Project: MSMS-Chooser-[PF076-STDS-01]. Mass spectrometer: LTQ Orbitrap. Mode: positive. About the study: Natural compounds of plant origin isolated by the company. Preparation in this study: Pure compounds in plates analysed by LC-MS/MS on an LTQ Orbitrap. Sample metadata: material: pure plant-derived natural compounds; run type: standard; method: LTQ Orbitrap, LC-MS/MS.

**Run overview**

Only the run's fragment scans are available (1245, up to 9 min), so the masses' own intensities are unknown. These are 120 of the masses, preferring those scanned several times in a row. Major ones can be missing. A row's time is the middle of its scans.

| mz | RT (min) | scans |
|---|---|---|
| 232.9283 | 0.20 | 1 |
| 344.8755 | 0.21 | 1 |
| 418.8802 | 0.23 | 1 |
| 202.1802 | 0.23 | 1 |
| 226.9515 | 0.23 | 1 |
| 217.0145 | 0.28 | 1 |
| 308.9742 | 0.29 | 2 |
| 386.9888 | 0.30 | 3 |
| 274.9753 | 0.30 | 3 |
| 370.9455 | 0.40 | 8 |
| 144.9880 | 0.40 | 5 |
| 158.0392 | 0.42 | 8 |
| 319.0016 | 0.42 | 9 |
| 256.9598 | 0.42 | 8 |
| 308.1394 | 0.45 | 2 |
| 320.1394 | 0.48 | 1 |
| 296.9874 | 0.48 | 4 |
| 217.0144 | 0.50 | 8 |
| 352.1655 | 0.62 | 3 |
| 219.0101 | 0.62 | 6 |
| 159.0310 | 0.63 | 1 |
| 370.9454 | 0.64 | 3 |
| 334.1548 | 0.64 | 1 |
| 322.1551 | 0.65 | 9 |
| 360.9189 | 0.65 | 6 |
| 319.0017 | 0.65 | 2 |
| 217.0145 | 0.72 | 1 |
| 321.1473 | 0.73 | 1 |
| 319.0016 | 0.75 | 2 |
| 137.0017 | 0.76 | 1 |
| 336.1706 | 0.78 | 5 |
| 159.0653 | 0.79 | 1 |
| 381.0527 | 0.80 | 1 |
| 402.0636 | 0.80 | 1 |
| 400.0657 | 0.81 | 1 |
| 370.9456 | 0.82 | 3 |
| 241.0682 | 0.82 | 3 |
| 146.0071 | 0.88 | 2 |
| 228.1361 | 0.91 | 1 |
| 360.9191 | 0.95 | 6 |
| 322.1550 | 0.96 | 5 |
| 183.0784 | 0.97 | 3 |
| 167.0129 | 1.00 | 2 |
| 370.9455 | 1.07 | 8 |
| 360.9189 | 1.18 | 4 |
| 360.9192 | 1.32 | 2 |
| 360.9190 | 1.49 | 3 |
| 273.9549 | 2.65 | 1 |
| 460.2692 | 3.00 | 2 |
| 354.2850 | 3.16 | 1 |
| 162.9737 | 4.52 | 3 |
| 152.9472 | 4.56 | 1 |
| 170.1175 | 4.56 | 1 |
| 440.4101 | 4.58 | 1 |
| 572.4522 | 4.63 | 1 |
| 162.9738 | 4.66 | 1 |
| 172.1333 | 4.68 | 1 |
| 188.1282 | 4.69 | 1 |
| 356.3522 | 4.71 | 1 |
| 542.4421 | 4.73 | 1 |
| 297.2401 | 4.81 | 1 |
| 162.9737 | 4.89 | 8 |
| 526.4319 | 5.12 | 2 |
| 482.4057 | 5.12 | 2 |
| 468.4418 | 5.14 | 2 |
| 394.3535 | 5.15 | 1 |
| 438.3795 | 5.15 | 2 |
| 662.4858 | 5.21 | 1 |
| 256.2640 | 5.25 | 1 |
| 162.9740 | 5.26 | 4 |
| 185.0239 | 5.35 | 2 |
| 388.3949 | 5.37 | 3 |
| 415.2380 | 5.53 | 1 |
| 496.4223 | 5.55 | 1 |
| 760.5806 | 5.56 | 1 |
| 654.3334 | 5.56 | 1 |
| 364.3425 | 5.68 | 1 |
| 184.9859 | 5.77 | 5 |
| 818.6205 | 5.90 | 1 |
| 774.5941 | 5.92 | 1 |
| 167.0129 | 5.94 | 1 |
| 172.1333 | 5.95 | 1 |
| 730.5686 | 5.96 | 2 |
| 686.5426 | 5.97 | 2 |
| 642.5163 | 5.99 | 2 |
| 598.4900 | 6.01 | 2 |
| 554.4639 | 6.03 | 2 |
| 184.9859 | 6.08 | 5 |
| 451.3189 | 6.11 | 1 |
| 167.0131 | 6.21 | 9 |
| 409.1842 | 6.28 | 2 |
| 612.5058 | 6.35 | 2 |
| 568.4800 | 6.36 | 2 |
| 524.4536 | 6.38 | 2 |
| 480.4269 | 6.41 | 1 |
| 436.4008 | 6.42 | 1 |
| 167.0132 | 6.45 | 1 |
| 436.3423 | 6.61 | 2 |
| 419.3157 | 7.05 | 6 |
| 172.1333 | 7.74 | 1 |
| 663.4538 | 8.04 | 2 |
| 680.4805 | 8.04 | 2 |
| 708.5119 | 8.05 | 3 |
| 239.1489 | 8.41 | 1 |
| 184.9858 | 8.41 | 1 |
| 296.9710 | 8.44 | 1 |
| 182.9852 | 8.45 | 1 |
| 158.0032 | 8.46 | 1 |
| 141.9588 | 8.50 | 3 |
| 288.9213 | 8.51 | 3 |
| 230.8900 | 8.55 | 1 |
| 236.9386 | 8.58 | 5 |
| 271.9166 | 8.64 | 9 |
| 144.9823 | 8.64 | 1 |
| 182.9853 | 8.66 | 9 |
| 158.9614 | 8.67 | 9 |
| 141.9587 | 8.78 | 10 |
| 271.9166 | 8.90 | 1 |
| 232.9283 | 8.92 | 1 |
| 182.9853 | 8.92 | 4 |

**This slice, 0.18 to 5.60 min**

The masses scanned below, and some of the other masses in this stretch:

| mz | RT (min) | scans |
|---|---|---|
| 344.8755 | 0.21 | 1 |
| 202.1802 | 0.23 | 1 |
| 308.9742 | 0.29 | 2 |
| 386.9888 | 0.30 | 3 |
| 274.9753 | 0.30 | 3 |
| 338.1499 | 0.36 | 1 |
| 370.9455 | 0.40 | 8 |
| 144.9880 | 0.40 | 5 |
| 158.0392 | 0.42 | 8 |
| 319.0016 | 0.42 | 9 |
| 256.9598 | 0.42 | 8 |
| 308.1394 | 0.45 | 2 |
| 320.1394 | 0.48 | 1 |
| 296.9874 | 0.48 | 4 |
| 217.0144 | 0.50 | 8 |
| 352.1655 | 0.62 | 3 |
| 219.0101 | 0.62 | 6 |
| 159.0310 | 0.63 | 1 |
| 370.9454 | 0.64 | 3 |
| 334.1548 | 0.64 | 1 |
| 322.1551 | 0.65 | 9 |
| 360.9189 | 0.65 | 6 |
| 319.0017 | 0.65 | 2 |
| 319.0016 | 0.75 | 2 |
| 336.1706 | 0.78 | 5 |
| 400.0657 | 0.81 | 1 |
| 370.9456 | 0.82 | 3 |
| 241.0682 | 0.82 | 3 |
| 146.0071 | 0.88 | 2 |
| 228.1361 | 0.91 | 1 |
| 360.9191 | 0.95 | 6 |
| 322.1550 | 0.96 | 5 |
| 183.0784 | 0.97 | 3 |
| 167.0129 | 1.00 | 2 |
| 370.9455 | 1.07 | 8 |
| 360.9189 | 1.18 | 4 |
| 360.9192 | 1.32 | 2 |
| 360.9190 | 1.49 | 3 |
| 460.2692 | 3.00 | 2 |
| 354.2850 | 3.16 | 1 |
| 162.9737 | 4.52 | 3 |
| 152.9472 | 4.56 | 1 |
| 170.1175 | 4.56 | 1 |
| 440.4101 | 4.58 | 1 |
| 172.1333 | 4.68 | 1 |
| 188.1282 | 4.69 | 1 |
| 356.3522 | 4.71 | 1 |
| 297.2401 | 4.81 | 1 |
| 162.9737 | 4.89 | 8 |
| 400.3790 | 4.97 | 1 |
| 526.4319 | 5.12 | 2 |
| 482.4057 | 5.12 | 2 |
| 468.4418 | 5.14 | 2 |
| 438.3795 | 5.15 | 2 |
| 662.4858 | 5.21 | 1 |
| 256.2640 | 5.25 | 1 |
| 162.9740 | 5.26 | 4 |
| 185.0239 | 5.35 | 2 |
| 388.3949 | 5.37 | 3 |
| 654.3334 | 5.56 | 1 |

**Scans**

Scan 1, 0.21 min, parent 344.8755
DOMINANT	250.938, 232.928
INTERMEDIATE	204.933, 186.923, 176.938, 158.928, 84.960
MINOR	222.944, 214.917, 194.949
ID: Reads as inorganic or metal-containing ion.

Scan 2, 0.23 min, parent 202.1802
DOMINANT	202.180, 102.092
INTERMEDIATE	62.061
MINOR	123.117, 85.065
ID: Level 2: 4-Hydroxy-1-(2-hydroxyethyl)-2,2,6,6-tetramethylpiperidine | C11H23NO2 | [M+H]+ | CC1(C)CC(O)CC(C)(C)N1CCO.
Peak assignments:
62.061 C2H8NO+ (loss of C9H16O)
85.065 C5H9O+ (loss of C6H15NO)
102.092 C5H12NO+ (loss of C6H12O)
123.117 C9H15+
202.180 C11H24NO2+ (precursor)

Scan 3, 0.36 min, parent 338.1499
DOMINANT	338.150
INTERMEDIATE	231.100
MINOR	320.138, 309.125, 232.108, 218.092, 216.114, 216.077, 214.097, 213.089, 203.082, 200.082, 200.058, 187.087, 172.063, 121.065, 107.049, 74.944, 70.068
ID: Ion C19H20N3O3+, likely [M+H]+ of C19H19N3O3; structure open.
Ranked candidates for C19H19N3O3 [M+H]+:
CN1CC(O)C2=CN=C3C(=O)C(NCCc4ccc(O)cc4)=CC1=C23 (in silico): 0.11
Cn1cc2c3c1C(=O)C(NCCc1ccc(O)cc1)=CC3=NCC2O (in silico): 0.05
other: 0.84
Peak assignments:
107.049 C7H7O+
121.065 C8H9O+
187.087 C11H11N2O+ (loss of C8H9NO2)
200.082 C11H10N3O+ (loss of C8H10O2)
203.082 C11H11N2O2+ (loss of C8H9NO)
213.089 C12H11N3O+•
214.097 C12H12N3O+ (loss of C7H8O2)
216.077 C11H10N3O2+ (loss of C8H10O)
216.114 C12H14N3O+ (loss of C7H6O2)
218.092 C11H12N3O2+ (loss of C8H8O)
231.100 C12H13N3O2+•
232.108 C12H14N3O2+ (loss of C7H6O)
309.125 C18H17N2O3+ (loss of CH3N)
320.138 C19H18N3O2+ (loss of H2O)
338.150 C19H20N3O3+ (precursor)

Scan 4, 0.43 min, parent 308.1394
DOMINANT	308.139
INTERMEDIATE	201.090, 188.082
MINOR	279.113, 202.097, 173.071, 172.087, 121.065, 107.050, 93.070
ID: [M+H]+ of C18H17N3O2; best candidate, uncertain: Makaluvamine D, O=C1C(NCCc2ccc(O)cc2)=CC2=NCCc3c[nH]c1c32.
Ranked candidates for C18H17N3O2 [M+H]+:
Makaluvamine D, O=C1C(NCCc2ccc(O)cc2)=CC2=NCCc3c[nH]c1c32: 0.63
other: 0.37
Peak assignments:
107.050 C7H7O+
121.065 C8H9O+ (loss of C10H9N3O)
172.087 C10H10N3+ (loss of C8H8O2)
173.071 C10H9N2O+ (loss of C8H9NO)
188.082 C10H10N3O+ (loss of C8H8O)
201.090 C11H11N3O+•
202.097 C11H12N3O+ (loss of C7H6O)
279.113 C17H15N2O2+ (loss of CH3N)
308.139 C18H18N3O2+ (precursor)

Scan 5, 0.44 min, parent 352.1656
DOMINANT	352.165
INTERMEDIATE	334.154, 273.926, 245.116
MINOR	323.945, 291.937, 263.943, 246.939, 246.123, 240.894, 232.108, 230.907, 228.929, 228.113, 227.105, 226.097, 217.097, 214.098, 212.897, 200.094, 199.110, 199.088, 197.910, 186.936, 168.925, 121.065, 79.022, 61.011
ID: Ion formula probably C20H22N3O3+.
Peak assignments:
121.065 C8H9O+
199.088 C12H11N2O+ (loss of C8H11NO2)
200.094 C12H12N2O+•
214.098 C12H12N3O+ (loss of C8H10O2)
217.097 C12H13N2O2+ (loss of C8H9NO)
226.097 C13H12N3O+ (loss of C7H10O2)
227.105 C13H13N3O+•
228.113 C13H14N3O+ (loss of C7H8O2)
232.108 C12H14N3O2+ (loss of C8H8O)
245.116 C13H15N3O2+•
246.123 C13H16N3O2+ (loss of C7H6O)
334.154 C20H20N3O2+ (loss of H2O)
352.165 C20H22N3O3+ (precursor)

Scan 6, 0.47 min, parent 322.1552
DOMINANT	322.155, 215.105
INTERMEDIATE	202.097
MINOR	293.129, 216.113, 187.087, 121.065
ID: Ion C19H20N3O2+, likely [M+H]+ of C19H19N3O2; structure open.
Ranked candidates for C19H19N3O2 [M+H]+:
CN1CCC2=CN=C3C(=O)C(NCCc4ccc(O)cc4)=CC1=C23: 0.27
Makaluvamine K, Cn1cc2c3c1C(=O)C(NCCc1ccc(O)cc1)=CC3=NCC2: 0.21
other: 0.52
Peak assignments:
121.065 C8H9O+
187.087 C11H11N2O+ (loss of C8H9NO)
202.097 C11H12N3O+ (loss of C8H8O)
215.105 C12H13N3O+•
216.113 C12H14N3O+ (loss of C7H6O)
322.155 C19H20N3O2+ (precursor)

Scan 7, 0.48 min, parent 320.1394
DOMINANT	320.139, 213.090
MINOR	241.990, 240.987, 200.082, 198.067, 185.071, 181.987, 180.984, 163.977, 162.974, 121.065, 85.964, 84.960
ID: Formula candidates: C19H18N3O2+, score 0.29.

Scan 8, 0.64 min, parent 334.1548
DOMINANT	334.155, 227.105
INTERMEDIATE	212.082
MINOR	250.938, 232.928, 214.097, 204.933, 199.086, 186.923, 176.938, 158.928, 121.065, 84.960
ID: Ion formula probably C20H20N3O2+. This ion alone may not settle the call.
Peak assignments:
121.065 C8H9O+
212.082 C12H10N3O+ (loss of C8H10O)
214.097 C12H12N3O+ (loss of C8H8O)
227.105 C13H13N3O+•
334.155 C20H20N3O2+ (precursor)

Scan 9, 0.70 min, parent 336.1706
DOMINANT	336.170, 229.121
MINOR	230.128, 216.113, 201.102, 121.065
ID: Tentatively Makaluvamine P, CN1CCc2cn(C)c3c2C1=CC(=NCCc1ccc(O)cc1)C3=O or a related isomer (C20H21N3O2, [M+H]+).
Ranked candidates for C20H21N3O2 [M+H]+:
Makaluvamine P, CN1CCc2cn(C)c3c2C1=CC(=NCCc1ccc(O)cc1)C3=O: 0.38
other: 0.62
Peak assignments:
121.065 C8H9O+
201.102 C12H13N2O+ (loss of C8H9NO)
216.113 C12H14N3O+ (loss of C8H8O)
229.121 C13H15N3O+•
336.170 C20H22N3O2+ (precursor)

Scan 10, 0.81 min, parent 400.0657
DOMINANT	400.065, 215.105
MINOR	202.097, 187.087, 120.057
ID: Formula candidates: C19H19BrN3O2+, score 0.19.

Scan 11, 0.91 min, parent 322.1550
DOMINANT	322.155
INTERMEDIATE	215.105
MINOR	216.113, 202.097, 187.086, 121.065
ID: Ion C19H20N3O2+, likely [M+H]+ of C19H19N3O2; structure open.
Ranked candidates for C19H19N3O2 [M+H]+:
CN1CCC2=CN=C3C(=O)C(NCCc4ccc(O)cc4)=CC1=C23: 0.27
Makaluvamine K, Cn1cc2c3c1C(=O)C(NCCc1ccc(O)cc1)=CC3=NCC2: 0.21
other: 0.52
Peak assignments:
121.065 C8H9O+
187.086 C11H11N2O+ (loss of C8H9NO)
202.097 C11H12N3O+ (loss of C8H8O)
215.105 C12H13N3O+•
216.113 C12H14N3O+ (loss of C7H6O)
322.155 C19H20N3O2+ (precursor)

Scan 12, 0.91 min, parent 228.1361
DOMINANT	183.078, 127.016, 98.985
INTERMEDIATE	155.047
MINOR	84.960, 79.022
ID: Ion C8H23NO4P+, likely [M+NH4]+ of C8H19O4P; structure open. Class: Organic phosphoric acids and derivatives.
Ranked candidates for C8H19O4P [M+NH4]+:
butyl diethyl phosphate, CCCCOP(=O)(OCC)OCC: 0.40
diethyl 2-methylpropyl phosphate, CCOP(=O)(OCC)OCC(C)C: 0.03
other: 0.57
Peak assignments:
98.985 H4O4P+ (loss of C8H19N)
127.016 C2H8O4P+ (loss of C6H15N)
155.047 C4H12O4P+ (loss of C4H11N)
183.078 C6H16O4P+ (loss of C2H7N)

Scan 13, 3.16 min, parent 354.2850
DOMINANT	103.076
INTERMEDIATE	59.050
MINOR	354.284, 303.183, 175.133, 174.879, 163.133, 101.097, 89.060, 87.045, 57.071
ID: Ion C17H40NO6+, likely [M+NH4]+ of C17H36O6; structure open.
Ranked candidates for C17H36O6 [M+NH4]+:
CCCCOCCOCCOCOCCOCCOCCCC: 0.42
other: 0.58
Peak assignments:
57.071 C4H9+
59.050 C3H7O+
87.045 C4H7O2+
101.097 C6H13O+
103.076 C5H11O2+
175.133 C9H19O3+
354.284 C17H40NO6+ (precursor)

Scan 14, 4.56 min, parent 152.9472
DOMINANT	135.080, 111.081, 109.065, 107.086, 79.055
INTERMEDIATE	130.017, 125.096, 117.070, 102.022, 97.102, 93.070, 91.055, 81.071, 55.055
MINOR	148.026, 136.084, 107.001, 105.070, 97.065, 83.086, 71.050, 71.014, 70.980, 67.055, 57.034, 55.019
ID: Not annotated.

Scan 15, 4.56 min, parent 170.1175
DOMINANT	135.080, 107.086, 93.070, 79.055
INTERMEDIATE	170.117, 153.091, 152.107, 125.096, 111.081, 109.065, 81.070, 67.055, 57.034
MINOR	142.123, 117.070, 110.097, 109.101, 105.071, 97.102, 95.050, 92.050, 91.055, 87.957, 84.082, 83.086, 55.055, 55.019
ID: Composition C9H16NO2+; not identified further.
Peak assignments:
55.019 C3H3O+ (loss of C6H13NO)
55.055 C4H7+ (loss of C5H9NO2)
57.034 C3H5O+ (loss of C6H11NO)
67.055 C5H7+ (loss of C4H9NO2)
79.055 C6H7+ (loss of C3H9NO2)
81.070 C6H9+ (loss of C3H7NO2)
83.086 C6H11+ (loss of C3H5NO2)
84.082 C5H10N+ (loss of C4H6O2)
91.055 C7H7+
92.050 C6H6N+
93.070 C7H9+ (loss of C2H7NO2)
95.050 C6H7O+ (loss of C3H9NO)
97.102 C7H13+ (loss of C2H3NO2)
107.086 C8H11+ (loss of CH5NO2)
109.065 C7H9O+ (loss of C2H7NO)
109.101 C8H13+ (loss of CH3NO2)
110.097 C7H12N+ (loss of C2H4O2)
111.081 C7H11O+ (loss of C2H5NO)
117.070 C9H9+ (loss of 2 H2O + NH3)
125.096 C8H13O+ (loss of CH3NO)
135.080 C9H11O+ (loss of H2O + NH3)
142.123 C8H16NO+ (loss of CO)
152.107 C9H14NO+ (loss of H2O)
153.091 C9H13O2+ (loss of NH3)
170.117 C9H16NO2+ (precursor)

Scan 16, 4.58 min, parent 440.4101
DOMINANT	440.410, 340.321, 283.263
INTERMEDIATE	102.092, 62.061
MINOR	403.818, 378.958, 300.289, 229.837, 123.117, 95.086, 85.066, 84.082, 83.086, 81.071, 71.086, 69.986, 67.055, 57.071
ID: Ion C27H54NO3+, likely [M+H]+ of C27H53NO3; structure open. Class: Fatty Acyls.
Ranked candidates for C27H53NO3 [M+H]+:
CCCCCCCCCCCCCCCC(=O)OCCN1C(C)(C)CC(O)CC1(C)C (in silico): 0.20
other: 0.80
Peak assignments:
57.071 C4H9+
62.061 C2H8NO+
67.055 C5H7+
81.071 C6H9+
83.086 C6H11+
84.082 C5H10N+
85.066 C5H9O+
95.086 C7H11+
102.092 C5H12NO+
123.117 C9H15+
283.263 C18H35O2+ (loss of C9H19NO)
300.289 C18H38NO2+ (loss of C9H16O)
340.321 C21H42NO2+ (loss of C6H12O)
440.410 C27H54NO3+ (precursor)

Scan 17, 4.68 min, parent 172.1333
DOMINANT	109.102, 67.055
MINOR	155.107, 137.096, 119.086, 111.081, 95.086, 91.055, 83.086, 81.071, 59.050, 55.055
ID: Composition C9H18NO2+; not identified further.
Peak assignments:
55.055 C4H7+ (loss of C5H11NO2)
59.050 C3H7O+ (loss of C6H11NO)
67.055 C5H7+ (loss of C4H11NO2)
81.071 C6H9+ (loss of C3H9NO2)
83.086 C6H11+ (loss of C3H7NO2)
95.086 C7H11+ (loss of C2H7NO2)
109.102 C8H13+ (loss of CH5NO2)
119.086 C9H11+ (loss of 2 H2O + NH3)
137.096 C9H13O+ (loss of H2O + NH3)
155.107 C9H15O2+ (loss of NH3)

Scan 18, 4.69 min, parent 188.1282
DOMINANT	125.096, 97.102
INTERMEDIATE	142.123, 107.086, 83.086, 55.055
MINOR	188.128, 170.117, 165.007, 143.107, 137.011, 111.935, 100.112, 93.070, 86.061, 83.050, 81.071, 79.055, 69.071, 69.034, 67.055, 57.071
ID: Level 3: related to the [M+H]+ ion of Azelaic acid, O=C(O)CCCCCCCC(=O)O, with +HN -O (-0.9840 Da). So [M+H]+ of C9H17NO3. Most simply O replaced by NH (such as acid to amide), position undetermined. The formula is firmer than the structure.
Peak assignments:
55.055 C4H7+ (loss of C5H11NO3)
67.055 C5H7+ (loss of C4H11NO3)
69.034 C4H5O+ (loss of C5H13NO2)
69.071 C5H9+ (loss of C4H9NO3)
79.055 C6H7+
81.071 C6H9+ (loss of C3H9NO3)
83.050 C5H7O+ (loss of C4H11NO2)
83.086 C6H11+ (loss of C3H7NO3)
86.061 C4H8NO+ (loss of C5H10O2)
93.070 C7H9+
97.102 C7H13+ (loss of C2H5NO3)
100.112 C6H14N+ (loss of C3H4O3)
107.086 C8H11+
125.096 C8H13O+ (loss of CH5NO2)
142.123 C8H16NO+ (loss of CH2O2)
143.107 C8H15O2+ (loss of CH3NO)
170.117 C9H16NO2+ (loss of H2O)
188.128 C9H18NO3+ (precursor)

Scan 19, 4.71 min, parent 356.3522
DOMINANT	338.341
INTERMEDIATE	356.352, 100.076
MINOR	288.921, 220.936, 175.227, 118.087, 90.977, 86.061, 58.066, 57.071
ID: Ion C22H46NO2+, likely [M+H]+ of C22H45NO2; structure open.
Peak assignments:
57.071 C4H9+
58.066 C3H8N+
86.061 C4H8NO+
100.076 C5H10NO+
118.087 C5H12NO2+
338.341 C22H44NO+ (loss of H2O)
356.352 C22H46NO2+ (precursor)

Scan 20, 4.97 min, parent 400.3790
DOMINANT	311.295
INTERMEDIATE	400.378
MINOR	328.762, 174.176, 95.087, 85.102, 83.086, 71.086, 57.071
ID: Ion C24H50NO3+, likely [M]+ of C24H50NO3; structure open.
Ranked candidates for C24H50NO3 [M]+:
2-hydroxyethyl-dimethyl-(2-octadecanoyloxyethyl)azanium, CCCCCCCCCCCCCCCCCC(=O)OCC[N+](C)(C)CCO: 0.49
other: 0.51
Peak assignments:
57.071 C4H9+
71.086 C5H11+
85.102 C6H13+
95.087 C7H11+
311.295 C20H39O2+ (loss of C4H11NO)
400.378 C24H50NO3+ (precursor)

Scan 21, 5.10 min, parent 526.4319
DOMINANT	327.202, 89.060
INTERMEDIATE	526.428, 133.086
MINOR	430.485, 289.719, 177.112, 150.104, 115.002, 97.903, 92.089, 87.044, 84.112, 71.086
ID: Ion C27H60NO8+, likely [M+NH4]+ of C27H56O8; structure open.
Ranked candidates for C27H56O8 [M+NH4]+:
CCCCCCCCCCCCCOCCOCCOCCOCCOCCOCCOCCO: 0.19
CCCCCCCCCCCC(C)OCCOCCOCCOCCOCCOCCOCCO (in silico): 0.10
other: 0.71
Peak assignments:
71.086 C5H11+
87.044 C4H7O2+
115.002 C4H3O4+
327.202 C14H31O8+ (loss of C13H29N)
526.428 C27H60NO8+ (precursor)

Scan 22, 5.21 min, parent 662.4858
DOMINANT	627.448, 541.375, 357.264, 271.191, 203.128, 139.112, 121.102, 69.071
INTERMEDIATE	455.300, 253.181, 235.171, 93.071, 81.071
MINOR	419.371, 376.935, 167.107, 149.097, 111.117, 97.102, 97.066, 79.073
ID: Mass differences fit H2O + NH3 to 627.448.

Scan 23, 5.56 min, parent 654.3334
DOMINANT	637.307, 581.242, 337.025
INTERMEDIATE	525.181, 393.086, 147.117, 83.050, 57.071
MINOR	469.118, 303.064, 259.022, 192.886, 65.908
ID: Ion C33H54NO8P2+, likely [M+NH4]+ of C33H50O8P2; structure open.
Ranked candidates for C33H50O8P2 [M+NH4]+:
CC(C)(C)c1ccc(OP2(=O)OCC3(CO2)COP(=O)(Oc2ccc(C(C)(C)C)cc2C(C)(C)C)OC3)c(C(C)(C)C)c1: 0.51
other: 0.49
Peak assignments:
57.071 C4H9+
83.050 C5H7O+
147.117 C11H15+
337.025 C11H15O8P2+
393.086 C15H23O8P2+
469.118 C21H27O8P2+ (loss of C12H27N)
525.181 C25H35O8P2+ (loss of C8H19N)
581.242 C29H43O8P2+ (loss of C4H11N)
637.307 C33H51O8P2+ (loss of NH3)

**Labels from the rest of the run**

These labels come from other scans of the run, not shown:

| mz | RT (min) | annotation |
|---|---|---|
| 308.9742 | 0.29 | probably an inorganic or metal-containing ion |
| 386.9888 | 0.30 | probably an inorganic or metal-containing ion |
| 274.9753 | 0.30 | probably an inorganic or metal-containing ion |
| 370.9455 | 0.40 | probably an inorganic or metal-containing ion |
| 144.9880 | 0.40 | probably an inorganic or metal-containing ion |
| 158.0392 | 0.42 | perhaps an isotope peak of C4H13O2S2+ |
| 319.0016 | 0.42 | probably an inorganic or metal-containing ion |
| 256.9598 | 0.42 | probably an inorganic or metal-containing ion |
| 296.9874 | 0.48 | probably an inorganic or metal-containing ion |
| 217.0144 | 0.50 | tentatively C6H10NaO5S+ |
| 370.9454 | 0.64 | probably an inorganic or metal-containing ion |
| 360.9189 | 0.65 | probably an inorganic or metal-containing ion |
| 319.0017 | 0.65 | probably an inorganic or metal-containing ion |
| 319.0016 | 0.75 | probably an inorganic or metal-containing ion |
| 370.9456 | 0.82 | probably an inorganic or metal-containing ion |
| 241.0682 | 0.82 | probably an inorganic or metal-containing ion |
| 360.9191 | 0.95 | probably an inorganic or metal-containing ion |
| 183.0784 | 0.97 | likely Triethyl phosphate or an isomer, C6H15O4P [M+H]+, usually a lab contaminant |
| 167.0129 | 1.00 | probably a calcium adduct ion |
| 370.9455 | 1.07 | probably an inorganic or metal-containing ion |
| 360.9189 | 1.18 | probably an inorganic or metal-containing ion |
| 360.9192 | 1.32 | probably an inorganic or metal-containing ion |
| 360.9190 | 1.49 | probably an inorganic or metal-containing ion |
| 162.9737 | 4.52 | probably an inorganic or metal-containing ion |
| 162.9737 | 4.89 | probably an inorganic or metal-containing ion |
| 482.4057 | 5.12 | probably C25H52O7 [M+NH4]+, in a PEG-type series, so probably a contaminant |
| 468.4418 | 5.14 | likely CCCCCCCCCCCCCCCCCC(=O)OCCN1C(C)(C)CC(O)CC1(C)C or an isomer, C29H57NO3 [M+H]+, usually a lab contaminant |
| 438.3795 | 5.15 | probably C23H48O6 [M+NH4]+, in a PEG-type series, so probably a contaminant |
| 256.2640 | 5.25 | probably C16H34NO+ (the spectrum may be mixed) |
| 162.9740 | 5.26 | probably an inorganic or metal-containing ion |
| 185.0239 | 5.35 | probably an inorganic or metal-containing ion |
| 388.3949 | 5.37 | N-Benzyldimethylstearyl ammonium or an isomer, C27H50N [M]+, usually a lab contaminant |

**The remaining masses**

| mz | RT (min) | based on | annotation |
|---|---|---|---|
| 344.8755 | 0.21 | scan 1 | probably an inorganic or metal-containing ion |
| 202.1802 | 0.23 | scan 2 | putatively 4-Hydroxy-1-(2-hydroxyethyl)-2,2,6,6-tetramethylpiperidine, C11H23NO2 [M+H]+, usually a lab contaminant |
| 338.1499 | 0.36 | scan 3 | probably C19H19N3O3 [M+H]+ |
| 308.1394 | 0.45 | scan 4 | tentatively Makaluvamine D, C18H17N3O2 [M+H]+ |
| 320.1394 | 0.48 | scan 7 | unassigned |
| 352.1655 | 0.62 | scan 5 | tentatively C20H22N3O3+ |
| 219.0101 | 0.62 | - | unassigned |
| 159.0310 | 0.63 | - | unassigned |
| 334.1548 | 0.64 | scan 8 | tentatively C20H20N3O2+ |
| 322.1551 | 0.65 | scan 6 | probably C19H19N3O2 [M+H]+ |
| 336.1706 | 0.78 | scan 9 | tentatively Makaluvamine P or an isomer, C20H21N3O2 [M+H]+ |
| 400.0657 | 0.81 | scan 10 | unassigned |
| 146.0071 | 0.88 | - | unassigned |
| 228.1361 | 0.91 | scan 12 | probably C8H19O4P [M+NH4]+ |
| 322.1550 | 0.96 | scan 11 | probably C19H19N3O2 [M+H]+ |
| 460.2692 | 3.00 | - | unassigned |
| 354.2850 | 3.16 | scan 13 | probably C17H36O6 [M+NH4]+ |
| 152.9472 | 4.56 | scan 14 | unassigned |
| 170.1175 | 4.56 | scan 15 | C9H16NO2+ |
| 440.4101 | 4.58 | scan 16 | probably C27H53NO3 [M+H]+ |
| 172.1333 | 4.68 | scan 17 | C9H18NO2+ |
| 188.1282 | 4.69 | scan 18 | probably C9H17NO3 [M+H]+ |
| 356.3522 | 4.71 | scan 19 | probably C22H45NO2 [M+H]+ |
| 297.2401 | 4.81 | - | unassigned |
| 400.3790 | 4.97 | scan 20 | probably C24H50NO3 [M]+ |
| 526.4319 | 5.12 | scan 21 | probably C27H56O8 [M+NH4]+, in a PEG-type series, so probably a contaminant |
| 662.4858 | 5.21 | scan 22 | unassigned |
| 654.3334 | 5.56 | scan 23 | probably C33H50O8P2 [M+NH4]+ |